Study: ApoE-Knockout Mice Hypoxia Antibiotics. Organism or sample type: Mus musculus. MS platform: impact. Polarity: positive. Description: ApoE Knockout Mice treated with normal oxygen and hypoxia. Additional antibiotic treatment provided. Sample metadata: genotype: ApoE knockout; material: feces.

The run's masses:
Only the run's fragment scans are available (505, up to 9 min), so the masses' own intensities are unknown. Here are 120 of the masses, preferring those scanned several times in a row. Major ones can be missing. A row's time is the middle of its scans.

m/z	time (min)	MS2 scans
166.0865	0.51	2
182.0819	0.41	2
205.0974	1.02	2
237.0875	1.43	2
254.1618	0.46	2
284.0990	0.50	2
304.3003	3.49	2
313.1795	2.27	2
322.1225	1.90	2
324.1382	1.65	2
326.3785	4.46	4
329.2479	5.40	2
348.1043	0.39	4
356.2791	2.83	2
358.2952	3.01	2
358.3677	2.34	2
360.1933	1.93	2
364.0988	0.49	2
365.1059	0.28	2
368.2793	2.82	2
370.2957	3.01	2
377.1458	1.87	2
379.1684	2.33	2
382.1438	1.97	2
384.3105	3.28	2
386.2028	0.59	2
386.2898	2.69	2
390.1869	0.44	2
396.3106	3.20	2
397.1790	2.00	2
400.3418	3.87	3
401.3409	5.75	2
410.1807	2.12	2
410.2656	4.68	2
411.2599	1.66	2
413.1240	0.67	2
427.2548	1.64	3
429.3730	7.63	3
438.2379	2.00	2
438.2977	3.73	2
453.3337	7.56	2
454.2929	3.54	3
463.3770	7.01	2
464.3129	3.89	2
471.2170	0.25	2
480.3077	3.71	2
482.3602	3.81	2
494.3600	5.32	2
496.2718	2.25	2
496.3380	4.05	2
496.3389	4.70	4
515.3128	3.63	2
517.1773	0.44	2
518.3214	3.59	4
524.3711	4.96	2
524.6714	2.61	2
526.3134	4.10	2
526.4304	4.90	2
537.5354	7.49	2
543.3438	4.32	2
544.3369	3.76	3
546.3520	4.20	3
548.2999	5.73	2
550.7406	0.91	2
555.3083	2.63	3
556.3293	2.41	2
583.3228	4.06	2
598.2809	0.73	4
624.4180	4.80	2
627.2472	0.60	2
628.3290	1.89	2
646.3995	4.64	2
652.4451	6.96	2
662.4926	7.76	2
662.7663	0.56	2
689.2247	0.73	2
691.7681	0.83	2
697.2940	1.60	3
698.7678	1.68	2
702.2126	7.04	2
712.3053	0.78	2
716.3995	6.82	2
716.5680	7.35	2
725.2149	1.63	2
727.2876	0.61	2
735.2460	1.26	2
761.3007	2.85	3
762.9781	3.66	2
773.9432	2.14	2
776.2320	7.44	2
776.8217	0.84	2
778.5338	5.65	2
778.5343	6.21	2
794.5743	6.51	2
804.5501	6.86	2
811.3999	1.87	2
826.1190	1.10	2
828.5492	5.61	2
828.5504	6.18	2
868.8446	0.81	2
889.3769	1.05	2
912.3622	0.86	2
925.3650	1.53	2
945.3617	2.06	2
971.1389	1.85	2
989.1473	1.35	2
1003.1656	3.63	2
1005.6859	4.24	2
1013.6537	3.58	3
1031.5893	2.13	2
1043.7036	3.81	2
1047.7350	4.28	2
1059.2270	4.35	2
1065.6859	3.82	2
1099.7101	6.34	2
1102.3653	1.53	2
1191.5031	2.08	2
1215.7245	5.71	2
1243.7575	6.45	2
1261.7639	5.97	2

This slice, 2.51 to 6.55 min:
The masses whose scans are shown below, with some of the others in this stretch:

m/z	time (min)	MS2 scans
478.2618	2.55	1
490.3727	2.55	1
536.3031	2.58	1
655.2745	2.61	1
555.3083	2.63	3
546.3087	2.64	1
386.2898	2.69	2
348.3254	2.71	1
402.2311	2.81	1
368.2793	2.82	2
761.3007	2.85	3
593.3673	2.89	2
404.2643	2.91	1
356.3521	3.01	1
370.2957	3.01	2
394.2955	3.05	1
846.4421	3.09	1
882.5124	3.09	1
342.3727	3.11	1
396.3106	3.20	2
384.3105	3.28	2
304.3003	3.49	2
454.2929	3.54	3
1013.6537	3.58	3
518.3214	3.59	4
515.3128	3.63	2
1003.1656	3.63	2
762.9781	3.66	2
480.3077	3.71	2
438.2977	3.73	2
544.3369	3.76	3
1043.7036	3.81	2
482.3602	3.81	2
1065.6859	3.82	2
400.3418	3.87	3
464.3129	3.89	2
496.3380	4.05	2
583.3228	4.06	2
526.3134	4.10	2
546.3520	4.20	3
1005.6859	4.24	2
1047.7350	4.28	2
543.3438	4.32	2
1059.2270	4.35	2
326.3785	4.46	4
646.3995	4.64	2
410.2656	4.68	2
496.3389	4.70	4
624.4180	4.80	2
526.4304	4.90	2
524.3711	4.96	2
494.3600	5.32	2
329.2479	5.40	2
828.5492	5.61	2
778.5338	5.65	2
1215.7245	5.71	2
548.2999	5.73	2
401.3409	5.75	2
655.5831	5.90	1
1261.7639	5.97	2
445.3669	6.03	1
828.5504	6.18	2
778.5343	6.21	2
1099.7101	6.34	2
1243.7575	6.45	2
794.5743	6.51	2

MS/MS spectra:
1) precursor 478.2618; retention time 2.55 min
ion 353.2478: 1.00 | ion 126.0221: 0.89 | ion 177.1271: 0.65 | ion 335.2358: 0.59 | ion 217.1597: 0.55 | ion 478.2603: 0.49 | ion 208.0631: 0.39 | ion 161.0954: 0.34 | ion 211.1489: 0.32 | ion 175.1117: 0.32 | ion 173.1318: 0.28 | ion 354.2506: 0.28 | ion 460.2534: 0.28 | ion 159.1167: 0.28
Likely formula C26H39NO5S ([M+H]+, ion C26H40NO5S+). (p = 0.89).
Chance of each structure: CC(CCC(=O)NCCS(=O)(=O)O)C1CCC2C3C=CC4=CC(=O)CCC4(C)C3CCC12C as [M+H]+ (in silico), p=0.17; CC(CCC(=O)NCCS(=O)(=O)O)C1CCC2C3C(O)CC4=CC(=O)CCC4(C)C3CCC12C as [M+H-H2O]+, p=0.06; something else, p=0.77
Peak assignments: 126.0221: C2H8NO3S+; 159.1167: C12H15+; 161.0954: C11H13O+; 173.1318: C13H17+; 175.1117: C12H15O+; 177.1271: C12H17O+; 208.0631: C7H14NO4S+; 211.1489: C16H19+; 217.1597: C15H21O+; 335.2358: C24H31O+; 353.2478: C24H33O2+; 460.2534: C26H38NO4S+ loss of H2O; 478.2603: C26H40NO5S+ (precursor)

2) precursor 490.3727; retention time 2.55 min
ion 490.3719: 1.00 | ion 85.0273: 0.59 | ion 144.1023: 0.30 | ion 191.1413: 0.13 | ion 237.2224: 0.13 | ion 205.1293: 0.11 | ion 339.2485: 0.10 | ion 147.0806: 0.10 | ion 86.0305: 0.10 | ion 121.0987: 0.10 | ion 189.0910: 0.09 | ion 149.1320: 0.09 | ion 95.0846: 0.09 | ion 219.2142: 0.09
Ion formula probably C26H52NO7+. A better scan would help confirm this.

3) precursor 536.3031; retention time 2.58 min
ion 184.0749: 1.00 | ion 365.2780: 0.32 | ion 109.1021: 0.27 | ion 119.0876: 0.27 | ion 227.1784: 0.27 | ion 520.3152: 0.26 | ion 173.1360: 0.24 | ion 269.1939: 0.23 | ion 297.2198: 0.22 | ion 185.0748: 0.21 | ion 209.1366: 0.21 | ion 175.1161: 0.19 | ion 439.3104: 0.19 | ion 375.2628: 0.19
Small ions: 109.1021 C8H13+. No formula scored well. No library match.

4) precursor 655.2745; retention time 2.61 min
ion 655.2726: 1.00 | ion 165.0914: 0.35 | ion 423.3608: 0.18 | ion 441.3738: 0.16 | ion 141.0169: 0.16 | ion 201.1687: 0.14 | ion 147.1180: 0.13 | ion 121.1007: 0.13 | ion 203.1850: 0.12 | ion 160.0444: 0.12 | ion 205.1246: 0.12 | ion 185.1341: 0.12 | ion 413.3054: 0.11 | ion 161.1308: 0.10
Ion formula probably C36H39N4O8+. A better scan would help confirm this.

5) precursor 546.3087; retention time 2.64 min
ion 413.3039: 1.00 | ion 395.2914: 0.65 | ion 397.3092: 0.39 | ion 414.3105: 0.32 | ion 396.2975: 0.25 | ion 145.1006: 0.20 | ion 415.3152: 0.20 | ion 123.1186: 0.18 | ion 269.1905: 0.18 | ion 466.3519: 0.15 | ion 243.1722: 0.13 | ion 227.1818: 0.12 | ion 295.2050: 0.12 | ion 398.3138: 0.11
Ion formula C27H48NO8S+; adduct and structure open. This ion alone may not settle the call.

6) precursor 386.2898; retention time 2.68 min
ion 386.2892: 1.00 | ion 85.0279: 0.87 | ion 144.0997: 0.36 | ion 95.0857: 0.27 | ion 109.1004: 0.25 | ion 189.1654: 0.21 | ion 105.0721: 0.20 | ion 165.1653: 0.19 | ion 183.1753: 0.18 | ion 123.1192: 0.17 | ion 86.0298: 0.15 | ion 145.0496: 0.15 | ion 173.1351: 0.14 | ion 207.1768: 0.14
Ion formula C21H40NO5+; adduct and structure open.

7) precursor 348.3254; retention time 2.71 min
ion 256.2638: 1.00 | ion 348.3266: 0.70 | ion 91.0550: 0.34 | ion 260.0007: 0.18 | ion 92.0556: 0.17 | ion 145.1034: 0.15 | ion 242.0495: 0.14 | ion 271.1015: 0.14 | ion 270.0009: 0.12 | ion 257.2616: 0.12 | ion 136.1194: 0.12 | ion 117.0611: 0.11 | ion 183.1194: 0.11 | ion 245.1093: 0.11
Ion formula probably C23H42NO+. Some main peaks are unassigned, so the spectrum may be mixed.

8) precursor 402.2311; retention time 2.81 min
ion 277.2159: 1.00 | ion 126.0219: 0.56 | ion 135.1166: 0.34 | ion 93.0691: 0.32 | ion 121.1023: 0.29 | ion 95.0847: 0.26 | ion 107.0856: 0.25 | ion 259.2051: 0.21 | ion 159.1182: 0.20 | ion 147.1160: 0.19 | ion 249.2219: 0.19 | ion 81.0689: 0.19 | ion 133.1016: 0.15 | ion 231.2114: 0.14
Tentatively the lipid FA 18:3;O amide of taurine (C20H35NO5S, [M+H]+). (p = 0.60).
Peak assignments: 81.0689: C6H9+; 93.0691: C7H9+; 95.0847: C7H11+; 107.0856: C8H11+; 126.0219: C2H8NO3S+; 133.1016: C10H13+; 135.1166: C10H15+; 147.1160: C11H15+; 231.2114: C17H27+; 249.2219: C17H29O+; 259.2051: C18H27O+; 277.2159: C18H29O2+

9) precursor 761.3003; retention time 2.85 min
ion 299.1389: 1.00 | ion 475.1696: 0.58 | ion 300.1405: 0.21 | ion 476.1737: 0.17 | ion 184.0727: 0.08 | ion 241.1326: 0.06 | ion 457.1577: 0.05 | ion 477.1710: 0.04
Tentatively Bilirubin glucuronide, C=CC1=C(C)C(=Cc2[nH]c(Cc3[nH]c(C=C4NC(=O)C(C)=C4C=C)c(C)c3CCC(=O)O)c(CCC(=O)OC3OC(C(=O)O)C(O)C(O)C3O)c2C)NC1=O or a related isomer (C39H44N4O12, [M+H]+). (p = 0.52).
Chance of each structure for C39H44N4O12 [M+H]+: Bilirubin glucuronide, C=CC1=C(C)C(=Cc2[nH]c(Cc3[nH]c(C=C4NC(=O)C(C)=C4C=C)c(C)c3CCC(=O)O)c(CCC(=O)OC3OC(C(=O)O)C(O)C(O)C3O)c2C)NC1=O, p=0.23; mono(glucosyluronic acid)bilirubin, C=CC1=C(C)C(=Cc2[nH]c(Cc3[nH]c(C=C4NC(=O)C(C)=C4C=C)c(C)c3CCC(=O)OC3OC(C(=O)O)C(O)C(O)C3O)c(CCC(=O)O)c2C)NC1=O, p=0.21; C=CC1=C(C)C(=Cc2[nH]c(Cc3[nH]c(C=C4NC(=O)C(C)=C4C=C)c(C)c3CCC(=O)O)c(CCC(=O)OC3C(O)C(O)OC(C(=O)O)C3O)c2C)NC1=O, p=0.03; C=CC1=C(C)C(=Cc2[nH]c(Cc3[nH]c(C=C4NC(=O)C(C)=C4C=C)c(C)c3CCC(=O)O)c(CCC(=O)OC3C(O)OC(C(=O)O)C(O)C3O)c2C)NC1=O, p=0.03; something else, p=0.50
Peak assignments: 241.1326: C15H17N2O+; 299.1389: C17H19N2O3+

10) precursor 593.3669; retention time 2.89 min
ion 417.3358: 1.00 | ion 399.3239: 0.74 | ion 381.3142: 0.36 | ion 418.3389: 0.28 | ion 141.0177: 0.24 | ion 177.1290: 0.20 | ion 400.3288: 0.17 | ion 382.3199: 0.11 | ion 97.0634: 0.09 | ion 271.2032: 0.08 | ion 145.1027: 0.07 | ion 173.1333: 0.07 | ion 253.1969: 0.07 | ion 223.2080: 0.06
Ion formula C33H53O9+; adduct and structure open. A better scan would help confirm this. (p = 0.93).
Peak assignments: 141.0177: C6H5O4+; 173.1333: C13H17+; 381.3142: C27H41O+; 399.3239: C27H43O2+; 417.3358: C27H45O3+

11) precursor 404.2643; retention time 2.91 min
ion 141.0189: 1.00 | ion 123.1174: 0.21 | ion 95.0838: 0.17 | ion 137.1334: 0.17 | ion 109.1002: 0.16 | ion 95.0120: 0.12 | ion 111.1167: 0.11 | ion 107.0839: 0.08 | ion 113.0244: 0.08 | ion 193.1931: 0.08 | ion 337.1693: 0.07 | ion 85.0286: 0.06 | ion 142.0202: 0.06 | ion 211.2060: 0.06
Likely formula C20H34O7 ([M+NH4]+, ion C20H38NO7+). A better scan would help confirm this. (p = 0.71).
Chance of each structure for C20H34O7 [M+NH4]+: CCCCCCCCCCCCCC(=O)OCC(O)C1OC(=O)C(O)=C1O, p=0.09; CCCCCCCCCCCCCC(=O)OCC(O)C1OC(=O)C(O)C1=O, p=0.04; CCCCCCCCCCCCOC1=C(O)C(C(O)COC(C)=O)OC1=O, p=0.04; something else, p=0.83
Peak assignments: 85.0286: C4H5O2+; 95.0120: C5H3O2+; 109.1002: C8H13+; 111.1167: C8H15+; 123.1174: C9H15+; 137.1334: C10H17+; 141.0189: C6H5O4+; 211.2060: C14H27O+

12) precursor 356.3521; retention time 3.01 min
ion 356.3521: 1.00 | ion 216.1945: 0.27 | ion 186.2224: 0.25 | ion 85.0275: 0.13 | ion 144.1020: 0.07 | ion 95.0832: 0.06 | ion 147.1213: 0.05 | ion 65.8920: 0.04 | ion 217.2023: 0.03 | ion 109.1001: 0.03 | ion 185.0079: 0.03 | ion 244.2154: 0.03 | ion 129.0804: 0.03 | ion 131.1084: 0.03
Ion formula probably C22H46NO2+. (p = 0.80).
Chance of each structure for C22H45NO2 [M+H]+: decyl 6-(hexylamino)hexanoate, CCCCCCCCCCOC(=O)CCCCCNCCCCCC, p=0.08; something else, p=0.92
Peak assignments: 85.0275: C4H5O2+; 144.1020: C7H14NO2+; 186.2224: C12H28N+; 216.1945: C12H26NO2+; 356.3521: C22H46NO2+ (precursor)

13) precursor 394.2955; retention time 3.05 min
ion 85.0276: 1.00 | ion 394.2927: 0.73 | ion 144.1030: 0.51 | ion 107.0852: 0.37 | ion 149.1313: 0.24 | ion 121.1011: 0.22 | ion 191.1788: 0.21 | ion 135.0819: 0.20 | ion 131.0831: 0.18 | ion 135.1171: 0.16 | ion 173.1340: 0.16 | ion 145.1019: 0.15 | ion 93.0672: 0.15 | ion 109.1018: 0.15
Ion formula C23H40NO4+; adduct and structure open. A better scan would help confirm this. (p = 0.91).
Peak assignments: 85.0276: C4H5O2+; 107.0852: C8H11+; 109.1018: C8H13+; 121.1011: C9H13+; 135.1171: C10H15+; 145.1019: C11H13+; 191.1788: C14H23+; 394.2927: C23H40NO4+ (precursor)

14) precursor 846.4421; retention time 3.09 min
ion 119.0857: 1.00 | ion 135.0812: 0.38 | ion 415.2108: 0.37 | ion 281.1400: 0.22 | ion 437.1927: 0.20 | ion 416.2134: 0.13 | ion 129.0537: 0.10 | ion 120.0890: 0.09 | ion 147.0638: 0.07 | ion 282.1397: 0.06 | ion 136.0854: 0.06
Ion formula probably C48H64NO12+. This ion alone may not settle the call. (p = 0.70).
Peak assignments: 119.0857: C9H11+; 129.0537: C6H9O3+; 135.0812: C9H11O+; 281.1400: C15H21O5+; 415.2108: C24H31O6+

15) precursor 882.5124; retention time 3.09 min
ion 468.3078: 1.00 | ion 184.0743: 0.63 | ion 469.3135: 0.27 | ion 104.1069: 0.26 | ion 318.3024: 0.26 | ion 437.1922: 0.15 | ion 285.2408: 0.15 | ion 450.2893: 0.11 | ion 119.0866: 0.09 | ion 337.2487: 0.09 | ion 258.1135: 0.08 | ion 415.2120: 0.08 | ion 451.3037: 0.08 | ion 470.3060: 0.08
Ion formula probably C46H77NO13P+. (p = 0.52).
Chance of each structure for C46H76NO13P [M+H]+: CCC=CCC=CCC=CCC=CCCCCCCC(=O)OC(COC(=O)CCCCCCC1C(=O)CC(O)C1C=CC(O)CCCCC)COP(=O)(O)OCC(N)C(=O)O, p=0.05; CCC=CCC=CCC=CCC=CCCCCCCC(=O)OC(COC(=O)CCCCCCC1C(O)CC(=O)C1C=CC(O)CCCCC)COP(=O)(O)OCC(N)C(=O)O, p=0.05; something else, p=0.90
Peak assignments: 104.1069: C5H14NO+; 184.0743: C5H15NO4P+; 258.1135: C15H16NO3+; 285.2408: C17H33O3+; 337.2487: C17H38O4P+; 415.2120: C24H31O6+; 451.3037: C26H43O6+; 470.3060: C32H40NO2+

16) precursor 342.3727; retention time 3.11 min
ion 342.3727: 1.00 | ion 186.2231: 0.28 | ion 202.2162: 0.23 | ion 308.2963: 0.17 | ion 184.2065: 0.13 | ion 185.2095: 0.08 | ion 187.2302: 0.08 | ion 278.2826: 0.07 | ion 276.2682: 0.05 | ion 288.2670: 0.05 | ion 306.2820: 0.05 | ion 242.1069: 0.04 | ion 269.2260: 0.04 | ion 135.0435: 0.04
Ion formula probably C22H48NO+.

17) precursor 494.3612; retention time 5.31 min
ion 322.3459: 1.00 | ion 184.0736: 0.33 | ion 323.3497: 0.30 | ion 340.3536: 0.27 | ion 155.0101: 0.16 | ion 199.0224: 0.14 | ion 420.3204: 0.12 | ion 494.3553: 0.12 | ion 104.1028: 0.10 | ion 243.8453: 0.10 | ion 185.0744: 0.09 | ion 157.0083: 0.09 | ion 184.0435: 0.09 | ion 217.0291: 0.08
Tentatively the lipid LPE O-20:1 (C25H52NO6P, [M+H]+). (p = 0.56).
Peak assignments: 155.0101: C3H8O5P+; 184.0736: C5H15NO4P+; 322.3459: C22H44N+; 494.3553: C25H53NO6P+ (precursor)

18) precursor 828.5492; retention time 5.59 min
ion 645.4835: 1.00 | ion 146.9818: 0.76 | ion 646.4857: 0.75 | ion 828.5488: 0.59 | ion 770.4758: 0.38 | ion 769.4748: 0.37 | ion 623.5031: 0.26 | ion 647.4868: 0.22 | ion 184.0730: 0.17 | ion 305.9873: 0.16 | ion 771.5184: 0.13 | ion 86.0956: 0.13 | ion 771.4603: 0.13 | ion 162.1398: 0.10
Ion formula C46H80NNaO8P+; adduct and structure open. (p = 0.98).
Peak assignments: 86.0956: C5H12N+; 146.9818: C2H5NaO4P+; 769.4748: C43H71NaO8P+ loss of C3H9N; 770.4758: C42H70NNaO8P+ loss of C4H10; 828.5488: C46H80NNaO8P+ (precursor)

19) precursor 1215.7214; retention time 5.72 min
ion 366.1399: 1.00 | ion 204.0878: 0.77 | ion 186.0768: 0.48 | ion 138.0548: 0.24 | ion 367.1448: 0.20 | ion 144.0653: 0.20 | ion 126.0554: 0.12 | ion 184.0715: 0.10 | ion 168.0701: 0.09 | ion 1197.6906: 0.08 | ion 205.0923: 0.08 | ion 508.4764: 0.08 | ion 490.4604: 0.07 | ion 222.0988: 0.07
Small ions: 144.0653 C6H10NO3+, 126.0554 C6H8NO2+. No formula scored well. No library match.

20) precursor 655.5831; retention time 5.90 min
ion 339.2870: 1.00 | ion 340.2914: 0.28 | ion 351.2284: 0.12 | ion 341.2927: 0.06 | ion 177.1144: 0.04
Ion formula probably C38H80NaO6+. A better scan would help confirm this. (p = 0.74).
Peak assignments: 339.2870: C19H40NaO3+

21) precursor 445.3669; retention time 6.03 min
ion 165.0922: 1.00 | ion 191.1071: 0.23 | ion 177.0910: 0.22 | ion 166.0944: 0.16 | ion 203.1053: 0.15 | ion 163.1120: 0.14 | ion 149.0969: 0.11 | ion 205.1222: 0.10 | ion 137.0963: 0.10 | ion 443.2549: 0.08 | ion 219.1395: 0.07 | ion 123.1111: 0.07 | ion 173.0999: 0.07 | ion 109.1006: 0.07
Ion formula C29H49O3+; adduct and structure open. A better scan would help confirm this.

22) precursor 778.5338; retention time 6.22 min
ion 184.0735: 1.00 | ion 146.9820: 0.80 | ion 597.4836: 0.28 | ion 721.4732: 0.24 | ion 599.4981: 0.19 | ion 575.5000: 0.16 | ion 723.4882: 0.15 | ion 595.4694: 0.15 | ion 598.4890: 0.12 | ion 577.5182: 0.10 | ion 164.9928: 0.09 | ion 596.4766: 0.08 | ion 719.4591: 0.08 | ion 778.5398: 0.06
Ion formula probably C42H78NNaO8P+. (p = 0.59).
Peak assignments: 146.9820: C2H5NaO4P+; 164.9928: C2H7NaO5P+; 719.4591: C39H69NaO8P+ loss of C3H9N; 721.4732: C39H71NaO8P+ loss of C3H7N; 778.5398: C42H78NNaO8P+ (precursor)

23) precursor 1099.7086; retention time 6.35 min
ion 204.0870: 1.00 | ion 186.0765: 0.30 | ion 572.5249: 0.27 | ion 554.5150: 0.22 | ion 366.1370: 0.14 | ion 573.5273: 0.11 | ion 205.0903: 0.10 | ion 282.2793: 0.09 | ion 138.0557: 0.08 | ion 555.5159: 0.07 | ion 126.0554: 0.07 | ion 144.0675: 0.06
Ion formula probably C54H103N2O20+. (p = 0.75).
Peak assignments: 126.0554: C6H8NO2+; 138.0557: C7H8NO2+; 186.0765: C8H12NO4+; 204.0870: C8H14NO5+; 282.2793: C18H36NO+; 366.1370: C24H18N2O2+•

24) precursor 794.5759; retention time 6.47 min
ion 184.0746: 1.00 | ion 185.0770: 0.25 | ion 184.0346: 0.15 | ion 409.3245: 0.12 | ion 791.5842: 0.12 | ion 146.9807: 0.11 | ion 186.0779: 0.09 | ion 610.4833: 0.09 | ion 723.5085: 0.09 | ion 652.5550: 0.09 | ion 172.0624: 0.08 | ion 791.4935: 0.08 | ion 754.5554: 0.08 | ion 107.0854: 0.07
Small ions: 107.0854 C8H11+. No formula scored well. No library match.

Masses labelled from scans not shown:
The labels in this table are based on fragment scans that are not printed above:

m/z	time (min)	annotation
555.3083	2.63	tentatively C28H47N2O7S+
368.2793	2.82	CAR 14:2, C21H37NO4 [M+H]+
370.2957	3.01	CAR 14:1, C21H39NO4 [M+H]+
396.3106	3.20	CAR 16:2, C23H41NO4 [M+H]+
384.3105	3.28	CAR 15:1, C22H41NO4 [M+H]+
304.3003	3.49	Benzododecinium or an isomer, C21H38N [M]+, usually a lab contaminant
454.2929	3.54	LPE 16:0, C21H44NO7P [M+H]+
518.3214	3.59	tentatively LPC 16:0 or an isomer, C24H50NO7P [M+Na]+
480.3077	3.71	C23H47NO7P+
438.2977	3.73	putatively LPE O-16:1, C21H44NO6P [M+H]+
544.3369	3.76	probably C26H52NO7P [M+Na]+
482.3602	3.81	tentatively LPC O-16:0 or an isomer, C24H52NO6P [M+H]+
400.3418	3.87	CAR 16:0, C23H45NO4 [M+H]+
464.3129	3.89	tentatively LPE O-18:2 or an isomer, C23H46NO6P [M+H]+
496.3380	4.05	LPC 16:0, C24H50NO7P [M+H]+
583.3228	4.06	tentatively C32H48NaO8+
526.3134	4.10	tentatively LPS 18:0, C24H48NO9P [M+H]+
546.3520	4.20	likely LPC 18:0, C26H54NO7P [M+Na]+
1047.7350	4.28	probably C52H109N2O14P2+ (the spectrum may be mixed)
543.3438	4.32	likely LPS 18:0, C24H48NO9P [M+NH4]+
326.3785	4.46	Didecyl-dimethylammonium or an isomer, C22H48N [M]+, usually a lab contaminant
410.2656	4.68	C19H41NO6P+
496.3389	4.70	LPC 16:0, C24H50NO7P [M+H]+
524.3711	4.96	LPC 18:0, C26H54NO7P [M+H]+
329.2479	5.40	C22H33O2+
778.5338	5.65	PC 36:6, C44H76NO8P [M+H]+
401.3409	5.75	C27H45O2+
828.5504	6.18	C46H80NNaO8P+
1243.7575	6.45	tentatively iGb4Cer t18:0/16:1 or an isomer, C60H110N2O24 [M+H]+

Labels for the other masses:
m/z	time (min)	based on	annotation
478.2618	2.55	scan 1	probably C26H39NO5S [M+H]+
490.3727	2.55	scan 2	tentatively C26H52NO7+
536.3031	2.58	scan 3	unknown
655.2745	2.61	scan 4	tentatively C36H39N4O8+
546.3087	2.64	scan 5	probably C27H48NO8S+
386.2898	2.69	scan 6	probably C21H40NO5+
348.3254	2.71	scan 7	tentatively C23H42NO+ (the spectrum may be mixed)
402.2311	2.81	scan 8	tentatively FA 18:3;O amide of taurine, C20H35NO5S [M+H]+
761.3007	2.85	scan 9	tentatively Bilirubin glucuronide or an isomer, C39H44N4O12 [M+H]+
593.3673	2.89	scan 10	probably C33H53O9+
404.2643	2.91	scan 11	probably C20H34O7 [M+NH4]+
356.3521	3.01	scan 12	tentatively C22H46NO2+
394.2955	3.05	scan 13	probably C23H40NO4+
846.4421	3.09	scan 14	tentatively C48H64NO12+
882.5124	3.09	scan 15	tentatively C46H77NO13P+
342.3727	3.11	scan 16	tentatively C22H48NO+
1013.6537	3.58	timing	probably [2M+Na]+ of the molecule that gives 518.3214 (tentatively LPC 16:0 or an isomer)
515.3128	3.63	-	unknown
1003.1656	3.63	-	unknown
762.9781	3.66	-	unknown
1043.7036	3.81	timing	probably [2M+H]+ of the molecule that gives 544.3369 (C26H52NO7P)
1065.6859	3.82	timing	probably [2M+Na]+ of the molecule that gives 544.3369 (C26H52NO7P)
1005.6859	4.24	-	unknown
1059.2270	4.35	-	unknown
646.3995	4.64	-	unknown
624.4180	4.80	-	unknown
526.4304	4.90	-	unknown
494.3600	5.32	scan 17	tentatively LPE O-20:1, C25H52NO6P [M+H]+
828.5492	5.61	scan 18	C46H80NNaO8P+
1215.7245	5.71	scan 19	unknown
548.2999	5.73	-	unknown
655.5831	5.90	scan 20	tentatively C38H80NaO6+
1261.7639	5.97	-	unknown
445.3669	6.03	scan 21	probably C29H49O3+
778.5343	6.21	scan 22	tentatively C42H78NNaO8P+
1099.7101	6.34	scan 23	tentatively C54H103N2O20+
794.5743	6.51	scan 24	unknown

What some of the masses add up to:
- At 3.59 min, 2 masses probably come from one molecule, tentatively LPC 16:0 or an isomer (C24H50NO7P): 518.3214 [M+Na]+ and 1013.6537 [2M+Na]+.
- At 3.76 min, 3 masses probably come from one molecule, C26H52NO7P: 544.3369 [M+Na]+, 1043.7036 [2M+H]+ and 1065.6859 [2M+Na]+.